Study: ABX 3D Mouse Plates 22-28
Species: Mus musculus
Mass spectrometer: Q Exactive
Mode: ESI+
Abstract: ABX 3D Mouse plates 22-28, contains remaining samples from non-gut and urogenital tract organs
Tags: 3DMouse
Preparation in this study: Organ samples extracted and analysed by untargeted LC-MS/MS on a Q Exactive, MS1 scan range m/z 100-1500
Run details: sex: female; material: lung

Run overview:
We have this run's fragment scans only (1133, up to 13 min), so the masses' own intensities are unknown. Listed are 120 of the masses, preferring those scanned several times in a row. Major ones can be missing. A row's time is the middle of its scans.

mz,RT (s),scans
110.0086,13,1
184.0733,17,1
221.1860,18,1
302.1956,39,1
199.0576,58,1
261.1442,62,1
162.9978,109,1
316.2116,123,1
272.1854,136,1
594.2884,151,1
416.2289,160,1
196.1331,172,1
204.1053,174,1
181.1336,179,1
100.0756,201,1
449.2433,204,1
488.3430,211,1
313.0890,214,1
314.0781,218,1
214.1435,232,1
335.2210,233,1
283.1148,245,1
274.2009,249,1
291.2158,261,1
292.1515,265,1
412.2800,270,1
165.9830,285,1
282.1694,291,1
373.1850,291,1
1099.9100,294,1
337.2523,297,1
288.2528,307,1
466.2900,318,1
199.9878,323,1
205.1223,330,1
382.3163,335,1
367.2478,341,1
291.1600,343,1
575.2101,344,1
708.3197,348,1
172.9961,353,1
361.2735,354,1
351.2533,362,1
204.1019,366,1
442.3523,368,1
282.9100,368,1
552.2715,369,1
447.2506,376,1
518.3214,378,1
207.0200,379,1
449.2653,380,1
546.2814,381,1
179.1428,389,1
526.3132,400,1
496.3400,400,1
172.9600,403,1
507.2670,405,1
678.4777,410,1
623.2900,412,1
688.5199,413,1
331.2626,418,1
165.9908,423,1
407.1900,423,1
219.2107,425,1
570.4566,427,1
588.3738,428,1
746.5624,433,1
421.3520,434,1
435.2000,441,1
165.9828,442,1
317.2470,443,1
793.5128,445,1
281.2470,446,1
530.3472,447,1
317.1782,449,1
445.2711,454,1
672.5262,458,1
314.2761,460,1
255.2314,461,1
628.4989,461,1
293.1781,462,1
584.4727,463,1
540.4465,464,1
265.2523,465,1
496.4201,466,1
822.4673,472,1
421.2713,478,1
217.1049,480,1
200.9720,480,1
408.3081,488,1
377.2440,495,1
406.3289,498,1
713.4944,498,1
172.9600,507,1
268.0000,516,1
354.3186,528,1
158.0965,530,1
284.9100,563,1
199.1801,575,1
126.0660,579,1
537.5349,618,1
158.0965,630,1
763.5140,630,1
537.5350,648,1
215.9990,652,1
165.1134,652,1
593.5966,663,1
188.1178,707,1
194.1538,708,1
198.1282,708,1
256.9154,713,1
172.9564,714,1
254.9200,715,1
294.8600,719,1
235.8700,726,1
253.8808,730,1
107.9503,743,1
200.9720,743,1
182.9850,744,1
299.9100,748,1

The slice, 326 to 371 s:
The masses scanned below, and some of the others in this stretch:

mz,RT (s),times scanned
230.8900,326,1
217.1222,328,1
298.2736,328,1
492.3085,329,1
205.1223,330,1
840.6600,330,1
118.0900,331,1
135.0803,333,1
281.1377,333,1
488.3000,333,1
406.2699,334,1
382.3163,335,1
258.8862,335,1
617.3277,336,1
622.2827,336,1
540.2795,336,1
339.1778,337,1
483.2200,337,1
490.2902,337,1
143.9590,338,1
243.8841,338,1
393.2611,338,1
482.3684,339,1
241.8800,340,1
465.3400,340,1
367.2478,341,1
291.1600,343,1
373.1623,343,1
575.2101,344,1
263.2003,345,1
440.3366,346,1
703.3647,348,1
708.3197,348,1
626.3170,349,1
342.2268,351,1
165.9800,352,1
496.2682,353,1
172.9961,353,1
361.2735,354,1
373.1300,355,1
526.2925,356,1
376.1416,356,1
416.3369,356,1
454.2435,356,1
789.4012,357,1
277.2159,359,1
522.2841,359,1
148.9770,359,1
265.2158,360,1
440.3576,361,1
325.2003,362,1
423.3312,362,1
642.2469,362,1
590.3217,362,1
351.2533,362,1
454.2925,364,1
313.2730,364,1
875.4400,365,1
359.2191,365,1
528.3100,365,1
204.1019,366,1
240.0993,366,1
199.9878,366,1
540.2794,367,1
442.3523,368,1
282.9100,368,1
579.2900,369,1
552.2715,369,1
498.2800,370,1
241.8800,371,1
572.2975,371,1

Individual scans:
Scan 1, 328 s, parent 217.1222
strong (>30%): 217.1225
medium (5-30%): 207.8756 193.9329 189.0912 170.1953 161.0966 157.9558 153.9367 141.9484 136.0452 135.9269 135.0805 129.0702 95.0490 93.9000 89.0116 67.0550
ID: Ion formula probably C14H17O2+.

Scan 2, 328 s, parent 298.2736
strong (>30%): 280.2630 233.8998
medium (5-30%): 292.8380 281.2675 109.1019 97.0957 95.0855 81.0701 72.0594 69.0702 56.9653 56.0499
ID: Composition C18H36NO2+; not identified further. Confidence 0.98.
Assigned peaks:
56.0499 C3H6N+
69.0702 C5H9+
81.0701 C6H9+
95.0855 C7H11+
109.1019 C8H13+
280.2630 C18H34NO+ loss of H2O

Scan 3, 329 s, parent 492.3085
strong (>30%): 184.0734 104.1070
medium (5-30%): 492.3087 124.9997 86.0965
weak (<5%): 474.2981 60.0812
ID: Lipid: LPC 16:2 (C24H46NO7P, [M+H]+). Double-bond position and branching are not determined.
Assigned peaks:
86.0965 C5H12N+
104.1070 C5H14NO+
124.9997 C2H6O4P+
184.0734 C5H15NO4P+
492.3087 precursor

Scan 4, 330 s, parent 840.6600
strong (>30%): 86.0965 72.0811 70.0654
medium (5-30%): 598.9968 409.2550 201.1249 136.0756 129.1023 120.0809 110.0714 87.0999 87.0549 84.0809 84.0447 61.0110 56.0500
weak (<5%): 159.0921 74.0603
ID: Low-mass fragments fit 136.0756 C8H10NO+, 129.1023 C6H13N2O+, 120.0809 C8H10N+, 110.0714 C5H8N3+, 87.0549 C3H7N2O+, 86.0965 C5H12N+, 84.0809 C5H10N+, 84.0447 C4H6NO+, 72.0811 C4H10N+, 70.0654 C4H8N+, 56.0500 C3H6N+. Often a marker: 136.0756 (tyrosine immonium), 120.0809 (phenylalanine immonium), 86.0965 (leucine or isoleucine immonium); isomers are possible.

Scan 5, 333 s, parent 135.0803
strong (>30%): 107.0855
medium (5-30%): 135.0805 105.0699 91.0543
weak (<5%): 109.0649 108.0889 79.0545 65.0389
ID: Composition C9H11O+; not identified further. Confidence 1.00.
Assigned peaks:
91.0543 C7H7+ loss of C2H4O
105.0699 C8H9+ loss of CH2O
107.0855 C8H11+ loss of CO
135.0805 precursor

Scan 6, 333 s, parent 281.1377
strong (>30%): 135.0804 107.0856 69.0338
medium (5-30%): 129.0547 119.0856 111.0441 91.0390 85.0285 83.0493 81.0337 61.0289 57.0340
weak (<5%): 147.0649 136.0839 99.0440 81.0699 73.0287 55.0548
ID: Composition C15H21O5+; not identified further. Confidence 1.00.
Possible structures for C15H22O6 [M+H-H2O]+ (probability):
Cc1ccc(C2OC(CO)C(O)C(C(O)CO)O2)cc1C: 27%
Cc1ccc(C2OCC(O)C(C(O)C(O)CO)O2)cc1C: 9%
Cc1ccc(C2OCC(O)C(C(O)C(O)CO)O2)c(C)c1: 7%
other: 57%
Assigned peaks:
57.0340 C3H5O+
61.0289 C2H5O2+
69.0338 C4H5O+
81.0337 C5H5O+
83.0493 C5H7O+
85.0285 C4H5O2+
91.0390 C3H7O3+
107.0856 C8H11+
111.0441 C6H7O2+
119.0856 C9H11+
129.0547 C6H9O3+
135.0804 C9H11O+
147.0649 C6H11O4+

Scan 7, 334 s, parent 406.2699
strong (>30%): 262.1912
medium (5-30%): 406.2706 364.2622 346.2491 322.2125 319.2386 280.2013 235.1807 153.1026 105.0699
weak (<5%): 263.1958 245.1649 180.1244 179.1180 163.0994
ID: Composition C22H36N3O4+; not identified further. Confidence 0.99.
Assigned peaks:
105.0699 C8H9+
153.1026 C8H13N2O+
235.1807 C14H23N2O+
245.1649 C15H21N2O+
262.1912 C15H24N3O+
280.2013 C15H26N3O2+
319.2386 C19H31N2O2+ loss of C3H5NO2
322.2125 C17H28N3O3+ loss of C5H8O
346.2491 C20H32N3O2+ loss of C2H4O2
406.2706 precursor

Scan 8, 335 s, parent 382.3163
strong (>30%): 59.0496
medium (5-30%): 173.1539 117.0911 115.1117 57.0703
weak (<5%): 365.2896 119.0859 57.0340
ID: Ion C19H44NO6+, likely [M+NH4]+ of C19H40O6; structure open. Confidence 0.98. Likely class: Organooxygen compounds.
Possible structures for C19H40O6 [M+NH4]+ (probability):
5,8,11,14-tetramethyl-4,7,10,13,16-pentaoxaicosan-2-ol, CCCCOCC(C)OCC(C)OCC(C)OCC(C)OCC(C)O: 21%
CCCCOC(C)COC(C)COC(C)COC(C)COC(C)CO: 10%
CC(C)COC(C)COC(C)COC(C)COC(C)COC(C)CO: 6%
other: 63%
Assigned peaks:
57.0703 C4H9+
59.0496 C3H7O+
115.1117 C7H15O+
117.0911 C6H13O2+
173.1539 C10H21O2+

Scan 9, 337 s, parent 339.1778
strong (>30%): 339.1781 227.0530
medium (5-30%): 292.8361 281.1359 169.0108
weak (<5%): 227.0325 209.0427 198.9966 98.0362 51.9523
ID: Ion C16H28NaO6+, likely [M+Na]+ of C16H28O6; structure open. Confidence 0.92.
Assigned peaks:
169.0108 C5H6NaO5+
209.0427 C8H10NaO5+
227.0530 C8H12NaO6+
281.1359 C13H22NaO5+ loss of C3H6O
339.1781 precursor

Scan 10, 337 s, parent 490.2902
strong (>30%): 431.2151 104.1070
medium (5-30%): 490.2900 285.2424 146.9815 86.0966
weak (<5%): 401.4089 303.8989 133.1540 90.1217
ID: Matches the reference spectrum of LPC 14:0: C22H46NO7P, ion [M+Na]+.
Assigned peaks:
86.0966 C5H12N+
104.1070 C5H14NO+
146.9815 C2H5NaO4P+
285.2424 C17H33O3+
431.2151 C19H37NaO7P+ loss of C3H9N
490.2900 precursor

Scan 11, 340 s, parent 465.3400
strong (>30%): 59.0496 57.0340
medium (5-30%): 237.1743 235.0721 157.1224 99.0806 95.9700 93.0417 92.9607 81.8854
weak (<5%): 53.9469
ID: Composition C24H49O8+; not identified further. Confidence 0.99. Likely class: Organooxygen compounds.
Assigned peaks:
57.0340 C3H5O+
59.0496 C3H7O+
99.0806 C6H11O+
157.1224 C9H17O2+

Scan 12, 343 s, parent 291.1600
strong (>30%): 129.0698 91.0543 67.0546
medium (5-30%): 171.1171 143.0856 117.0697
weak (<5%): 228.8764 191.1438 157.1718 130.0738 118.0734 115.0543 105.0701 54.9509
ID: Ion C17H23O4+, likely [M+H]+ of C17H22O4; structure open. Confidence 0.73.
Possible structures for C17H22O4 [M+H]+ (probability):
[(Z)-5-acetyloxy-7-phenylhept-2-enyl] acetate, CC(=O)OCC=CCC(CCc1ccccc1)OC(C)=O: 10%
other: 90%
Assigned peaks:
67.0546 C5H7+
91.0543 C7H7+
117.0697 C9H9+
129.0698 C10H9+
143.0856 C11H11+
171.1171 C13H15+

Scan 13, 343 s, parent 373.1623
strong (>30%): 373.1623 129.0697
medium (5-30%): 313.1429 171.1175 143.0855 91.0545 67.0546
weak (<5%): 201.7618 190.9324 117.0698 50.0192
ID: Ion C19H26NaO6+, likely [M+Na]+ of C19H26O6; structure open. Confidence 0.98.
Assigned peaks:
67.0546 C5H7+
91.0545 C7H7+
117.0698 C9H9+
129.0697 C10H9+
143.0855 C11H11+
171.1175 C13H15+
313.1429 C19H21O4+
373.1623 precursor

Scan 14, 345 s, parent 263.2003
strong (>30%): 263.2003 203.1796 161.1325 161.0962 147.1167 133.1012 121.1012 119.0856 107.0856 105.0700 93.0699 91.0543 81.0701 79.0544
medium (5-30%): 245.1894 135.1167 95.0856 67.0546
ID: Composition C17H27O2+; not identified further. Confidence 1.00.
Assigned peaks:
67.0546 C5H7+
79.0544 C6H7+
81.0701 C6H9+
91.0543 C7H7+
93.0699 C7H9+
95.0856 C7H11+
105.0700 C8H9+
107.0856 C8H11+
119.0856 C9H11+
121.1012 C9H13+
133.1012 C10H13+
135.1167 C10H15+
147.1167 C11H15+
161.0962 C11H13O+
161.1325 C12H17+
203.1796 C15H23+ loss of C2H4O2
245.1894 C17H25O+ loss of H2O
263.2003 precursor

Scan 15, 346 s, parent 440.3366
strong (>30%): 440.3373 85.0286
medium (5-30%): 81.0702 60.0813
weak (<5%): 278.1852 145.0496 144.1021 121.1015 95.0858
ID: CAR 18:2;O, C25H45NO5, [M+H]+; acylcarnitine by its class-specific fragments.
Assigned peaks:
60.0813 C3H10N+
81.0702 C6H9+
85.0286 C4H5O2+
95.0858 C7H11+
440.3373 precursor

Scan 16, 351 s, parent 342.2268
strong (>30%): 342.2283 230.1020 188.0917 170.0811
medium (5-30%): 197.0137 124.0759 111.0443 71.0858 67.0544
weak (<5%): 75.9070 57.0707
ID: Precursor ion composition C18H32NO5+; no structure assigned.
Assigned peaks:
57.0707 C4H9+
67.0544 C5H7+
71.0858 C5H11+
111.0443 C6H7O2+
124.0759 C7H10NO+
170.0811 C8H12NO3+
188.0917 C8H14NO4+
230.1020 C10H16NO5+
342.2283 precursor

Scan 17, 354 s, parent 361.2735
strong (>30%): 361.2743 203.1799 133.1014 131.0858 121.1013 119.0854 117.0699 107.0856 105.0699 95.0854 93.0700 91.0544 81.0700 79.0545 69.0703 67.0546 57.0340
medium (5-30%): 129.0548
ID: Composition C23H37O3+; not identified further. Confidence 1.00.
Assigned peaks:
57.0340 C3H5O+
67.0546 C5H7+
69.0703 C5H9+
79.0545 C6H7+
81.0700 C6H9+
91.0544 C7H7+
93.0700 C7H9+
95.0854 C7H11+
105.0699 C8H9+
107.0856 C8H11+
117.0699 C9H9+
119.0854 C9H11+
121.1013 C9H13+
129.0548 C6H9O3+
131.0858 C10H11+
133.1014 C10H13+
203.1799 C15H23+
361.2743 precursor

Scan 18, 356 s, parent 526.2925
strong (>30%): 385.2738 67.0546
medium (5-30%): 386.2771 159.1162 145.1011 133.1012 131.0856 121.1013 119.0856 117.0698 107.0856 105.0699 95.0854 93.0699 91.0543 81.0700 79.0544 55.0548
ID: Level 3: LPE 22:6 | C27H44NO7P | [M+H]+. The chain is known only by its carbons and double bonds.
Assigned peaks:
55.0548 C4H7+
67.0546 C5H7+
79.0544 C6H7+
81.0700 C6H9+
91.0543 C7H7+
93.0699 C7H9+
95.0854 C7H11+
105.0699 C8H9+
107.0856 C8H11+
117.0698 C9H9+
119.0856 C9H11+
121.1013 C9H13+
131.0856 C10H11+
133.1012 C10H13+
145.1011 C11H13+
159.1162 C12H15+
385.2738 C25H37O3+

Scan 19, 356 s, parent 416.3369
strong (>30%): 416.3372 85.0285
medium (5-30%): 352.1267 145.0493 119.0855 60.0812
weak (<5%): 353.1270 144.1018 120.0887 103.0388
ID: CAR 16:0;O, C23H45NO5, [M+H]+; acylcarnitine by its class-specific fragments. Only the carbons, unsaturation and extra oxygens of the chain are known.
Assigned peaks:
60.0812 C3H10N+
85.0285 C4H5O2+
119.0855 C9H11+
145.0493 C6H9O4+
416.3372 precursor

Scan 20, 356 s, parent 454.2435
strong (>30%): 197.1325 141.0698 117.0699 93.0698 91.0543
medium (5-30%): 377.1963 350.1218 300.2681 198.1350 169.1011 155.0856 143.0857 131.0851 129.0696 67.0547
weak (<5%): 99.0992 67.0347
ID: Ion C23H36NO8+, likely [M+NH4]+ of C23H32O8; structure open. Confidence 0.95.
Assigned peaks:
67.0547 C5H7+
91.0543 C7H7+
93.0698 C7H9+
117.0699 C9H9+
129.0696 C10H9+
131.0851 C10H11+
141.0698 C11H9+
143.0857 C11H11+
155.0856 C12H11+
169.1011 C13H13+
197.1325 C15H17+
377.1963 C21H29O6+ loss of C2H7NO2

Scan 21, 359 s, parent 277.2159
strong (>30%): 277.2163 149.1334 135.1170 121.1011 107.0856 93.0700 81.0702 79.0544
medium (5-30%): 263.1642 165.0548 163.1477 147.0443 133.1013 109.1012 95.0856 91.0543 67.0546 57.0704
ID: Composition C18H29O2+; not identified further. Confidence 1.00. Likely class: Fatty Acyls.
Assigned peaks:
57.0704 C4H9+
67.0546 C5H7+
79.0544 C6H7+
81.0702 C6H9+
91.0543 C7H7+
93.0700 C7H9+
95.0856 C7H11+
107.0856 C8H11+
109.1012 C8H13+
121.1011 C9H13+
133.1013 C10H13+
135.1170 C10H15+
149.1334 C11H17+
163.1477 C12H19+
277.2163 precursor

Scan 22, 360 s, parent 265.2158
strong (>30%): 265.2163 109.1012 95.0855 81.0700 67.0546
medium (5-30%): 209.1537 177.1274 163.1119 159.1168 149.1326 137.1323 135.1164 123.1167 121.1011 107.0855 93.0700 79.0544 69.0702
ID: Composition C17H29O2+; not identified further. Confidence 1.00.
Assigned peaks:
67.0546 C5H7+
69.0702 C5H9+
79.0544 C6H7+
81.0700 C6H9+
93.0700 C7H9+
95.0855 C7H11+
107.0855 C8H11+
109.1012 C8H13+
121.1011 C9H13+
123.1167 C9H15+
135.1164 C10H15+
137.1323 C10H17+
149.1326 C11H17+
163.1119 C11H15O+
177.1274 C12H17O+ loss of C5H12O
209.1537 C13H21O2+ loss of C4H8
265.2163 precursor

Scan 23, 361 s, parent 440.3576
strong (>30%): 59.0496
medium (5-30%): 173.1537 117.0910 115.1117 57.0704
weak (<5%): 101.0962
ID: Ion C22H50NO7+, likely [M+NH4]+ of C22H46O7; structure open. Confidence 0.95.
Possible structures for C22H46O7 [M+NH4]+ (probability):
CCCCOCC(C)OCC(C)OCC(C)OCC(C)OCC(C)OCC(C)O: 29%
CCCCOC(C)COC(C)COC(C)COC(C)COC(C)COC(C)CO: 18%
CC(C)COC(C)COC(C)COC(C)COC(C)COC(C)COC(C)CO: 4%
other: 49%
Assigned peaks:
57.0704 C4H9+
59.0496 C3H7O+
115.1117 C7H15O+
117.0910 C6H13O2+
173.1537 C10H21O2+

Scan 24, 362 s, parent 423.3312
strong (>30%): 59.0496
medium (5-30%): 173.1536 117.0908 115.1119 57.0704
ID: Appears at about the same time as scan 23, and the two masses fit one molecule, C22H46O7, as [M+NH4]+ there and [M+H]+ here. That would make the ion C22H47O7+.
Possible structures for C22H46O7 [M+H]+ (probability):
CCCCOCC(C)OCC(C)OCC(C)OCC(C)OCC(C)OCC(C)O: 23%
CCCCOC(C)COC(C)COC(C)COC(C)COC(C)COC(C)CO: 6%
CC(C)COC(C)COC(C)COC(C)COC(C)COC(C)COC(C)CO: 5%
other: 66%
Assigned peaks:
57.0704 C4H9+
59.0496 C3H7O+
115.1119 C7H15O+
117.0908 C6H13O2+
173.1536 C10H21O2+

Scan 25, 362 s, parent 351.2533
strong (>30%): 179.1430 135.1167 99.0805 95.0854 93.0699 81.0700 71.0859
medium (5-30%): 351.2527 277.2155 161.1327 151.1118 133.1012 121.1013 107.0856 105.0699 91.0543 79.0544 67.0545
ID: Composition C21H35O4+; not identified further. Confidence 1.00.
Assigned peaks:
67.0545 C5H7+
71.0859 C5H11+
79.0544 C6H7+
81.0700 C6H9+
91.0543 C7H7+
93.0699 C7H9+
95.0854 C7H11+
99.0805 C6H11O+
105.0699 C8H9+
107.0856 C8H11+
121.1013 C9H13+
133.1012 C10H13+
135.1167 C10H15+
151.1118 C10H15O+
161.1327 C12H17+
179.1430 C12H19O+
277.2155 C18H29O2+ loss of C3H6O2
351.2527 precursor

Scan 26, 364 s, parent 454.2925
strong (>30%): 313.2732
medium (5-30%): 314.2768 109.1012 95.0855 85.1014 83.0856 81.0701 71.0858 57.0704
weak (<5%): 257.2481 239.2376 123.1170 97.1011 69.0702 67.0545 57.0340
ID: Fragments are those of a lysophosphatidylethanolamine. Mass fits LPE 16:0, C21H44NO7P, as [M+H]+. Branching and the place of the chain on the backbone are not determined.
Assigned peaks:
57.0340 C3H5O+
57.0704 C4H9+
71.0858 C5H11+
81.0701 C6H9+
83.0856 C6H11+
85.1014 C6H13+
95.0855 C7H11+
109.1012 C8H13+
313.2732 C19H37O3+

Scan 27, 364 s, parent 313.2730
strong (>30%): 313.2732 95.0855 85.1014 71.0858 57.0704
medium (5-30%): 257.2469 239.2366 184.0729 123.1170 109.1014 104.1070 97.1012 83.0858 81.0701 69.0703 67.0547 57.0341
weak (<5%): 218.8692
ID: Composition C19H37O3+; not identified further. May be an in-source fragment. Confidence 1.00.
Assigned peaks:
57.0341 C3H5O+
57.0704 C4H9+
67.0547 C5H7+
69.0703 C5H9+
71.0858 C5H11+
81.0701 C6H9+
83.0858 C6H11+
85.1014 C6H13+
95.0855 C7H11+
97.1012 C7H13+
109.1014 C8H13+
123.1170 C9H15+
239.2366 C16H31O+ loss of C3H6O2
257.2469 C16H33O2+ loss of C3H4O
313.2732 precursor

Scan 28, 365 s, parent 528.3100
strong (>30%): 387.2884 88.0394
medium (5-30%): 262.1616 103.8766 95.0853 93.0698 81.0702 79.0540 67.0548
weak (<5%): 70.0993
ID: Fragments are those of a lysophosphatidylethanolamine. Mass fits LPE 22:5, C27H46NO7P, as [M+H]+.
Assigned peaks:
67.0548 C5H7+
79.0540 C6H7+
81.0702 C6H9+
88.0394 C3H6NO2+
93.0698 C7H9+
95.0853 C7H11+
387.2884 C25H39O3+

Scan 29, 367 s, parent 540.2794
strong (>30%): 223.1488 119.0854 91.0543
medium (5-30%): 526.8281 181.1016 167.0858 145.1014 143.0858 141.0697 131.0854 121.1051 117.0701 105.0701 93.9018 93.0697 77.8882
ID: Ion C27H42NO10+, likely [M+NH4]+ of C27H38O10; structure open. Confidence 0.85.
Assigned peaks:
91.0543 C7H7+
93.0697 C7H9+
105.0701 C8H9+
117.0701 C9H9+
119.0854 C9H11+
131.0854 C10H11+
141.0697 C11H9+
143.0858 C11H11+
145.1014 C11H13+
167.0858 C13H11+
181.1016 C14H13+
223.1488 C17H19+

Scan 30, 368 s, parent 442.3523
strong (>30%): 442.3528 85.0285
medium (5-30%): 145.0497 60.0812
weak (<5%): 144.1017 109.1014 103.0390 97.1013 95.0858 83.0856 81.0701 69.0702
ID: Level 3: CAR 18:1;O | C25H47NO5 | [M+H]+.
Assigned peaks:
60.0812 C3H10N+
83.0856 C6H11+
85.0285 C4H5O2+
145.0497 C6H9O4+
442.3528 precursor

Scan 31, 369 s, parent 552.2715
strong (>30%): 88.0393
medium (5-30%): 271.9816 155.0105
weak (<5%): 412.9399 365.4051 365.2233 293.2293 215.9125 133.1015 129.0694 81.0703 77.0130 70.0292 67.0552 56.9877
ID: Composition C28H43NO8P+; not identified further. Another ion of the same compound would help confirm this. Confidence 0.94.
Assigned peaks:
81.0703 C6H9+
88.0393 C3H6NO2+
129.0694 C10H9+
155.0105 C3H8O5P+

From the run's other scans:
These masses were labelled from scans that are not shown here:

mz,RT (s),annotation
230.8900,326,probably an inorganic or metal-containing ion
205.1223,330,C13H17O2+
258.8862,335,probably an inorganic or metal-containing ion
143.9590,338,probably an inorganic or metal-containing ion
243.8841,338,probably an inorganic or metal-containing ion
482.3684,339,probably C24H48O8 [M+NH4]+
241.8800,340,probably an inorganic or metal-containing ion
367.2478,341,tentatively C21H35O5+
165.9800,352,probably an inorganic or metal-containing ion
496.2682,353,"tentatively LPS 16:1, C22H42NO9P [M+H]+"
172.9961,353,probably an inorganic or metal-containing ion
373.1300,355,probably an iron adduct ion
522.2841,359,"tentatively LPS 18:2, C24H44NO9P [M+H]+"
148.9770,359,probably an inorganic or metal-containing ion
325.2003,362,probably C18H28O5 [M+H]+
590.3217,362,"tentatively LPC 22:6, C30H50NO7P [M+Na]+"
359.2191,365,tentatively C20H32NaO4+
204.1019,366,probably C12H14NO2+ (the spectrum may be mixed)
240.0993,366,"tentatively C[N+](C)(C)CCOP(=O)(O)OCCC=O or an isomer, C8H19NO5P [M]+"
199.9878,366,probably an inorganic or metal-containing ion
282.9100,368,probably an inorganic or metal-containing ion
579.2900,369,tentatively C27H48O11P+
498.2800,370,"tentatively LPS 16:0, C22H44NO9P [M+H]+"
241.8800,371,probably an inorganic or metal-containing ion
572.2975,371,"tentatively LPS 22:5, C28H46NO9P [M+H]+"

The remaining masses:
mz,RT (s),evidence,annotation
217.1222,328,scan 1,tentatively C14H17O2+
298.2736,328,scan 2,C18H36NO2+
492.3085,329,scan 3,"LPC 16:2, C24H46NO7P [M+H]+"
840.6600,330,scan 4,no label
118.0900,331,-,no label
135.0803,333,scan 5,C9H11O+
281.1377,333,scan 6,C15H21O5+
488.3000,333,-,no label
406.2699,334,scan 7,C22H36N3O4+
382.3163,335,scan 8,probably C19H40O6 [M+NH4]+
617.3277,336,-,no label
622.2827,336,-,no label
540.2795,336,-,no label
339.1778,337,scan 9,probably C16H28O6 [M+Na]+
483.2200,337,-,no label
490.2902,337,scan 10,"putatively LPC 14:0, C22H46NO7P [M+Na]+"
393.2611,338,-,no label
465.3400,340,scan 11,C24H49O8+
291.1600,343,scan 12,probably C17H22O4 [M+H]+
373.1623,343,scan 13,probably C19H26O6 [M+Na]+
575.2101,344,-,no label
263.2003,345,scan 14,C17H27O2+
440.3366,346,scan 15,"CAR 18:2;O, C25H45NO5 [M+H]+"
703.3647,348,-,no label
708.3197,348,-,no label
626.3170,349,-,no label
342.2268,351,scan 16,C18H32NO5+
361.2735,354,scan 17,C23H37O3+
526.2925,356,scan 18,"LPE 22:6, C27H44NO7P [M+H]+"
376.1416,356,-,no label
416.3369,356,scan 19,"CAR 16:0;O, C23H45NO5 [M+H]+"
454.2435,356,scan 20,probably C23H32O8 [M+NH4]+
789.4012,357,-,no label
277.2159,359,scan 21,C18H29O2+
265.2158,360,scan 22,C17H29O2+
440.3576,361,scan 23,probably C22H46O7 [M+NH4]+
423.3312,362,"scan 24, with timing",probably [M+H]+ of the molecule that gives 440.3576 (C22H46O7)
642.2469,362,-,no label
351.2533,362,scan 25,C21H35O4+
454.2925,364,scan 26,"LPE 16:0, C21H44NO7P [M+H]+"
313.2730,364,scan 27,C19H37O3+
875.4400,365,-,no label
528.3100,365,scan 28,"LPE 22:5, C27H46NO7P [M+H]+"
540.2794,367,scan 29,probably C27H38O10 [M+NH4]+
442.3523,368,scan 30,"CAR 18:1;O, C25H47NO5 [M+H]+"
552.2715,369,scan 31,probably C28H43NO8P+

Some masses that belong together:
- At 361 s, 2 masses probably come from one molecule, C22H46O7: 440.3576 [M+NH4]+ and 423.3312 [M+H]+.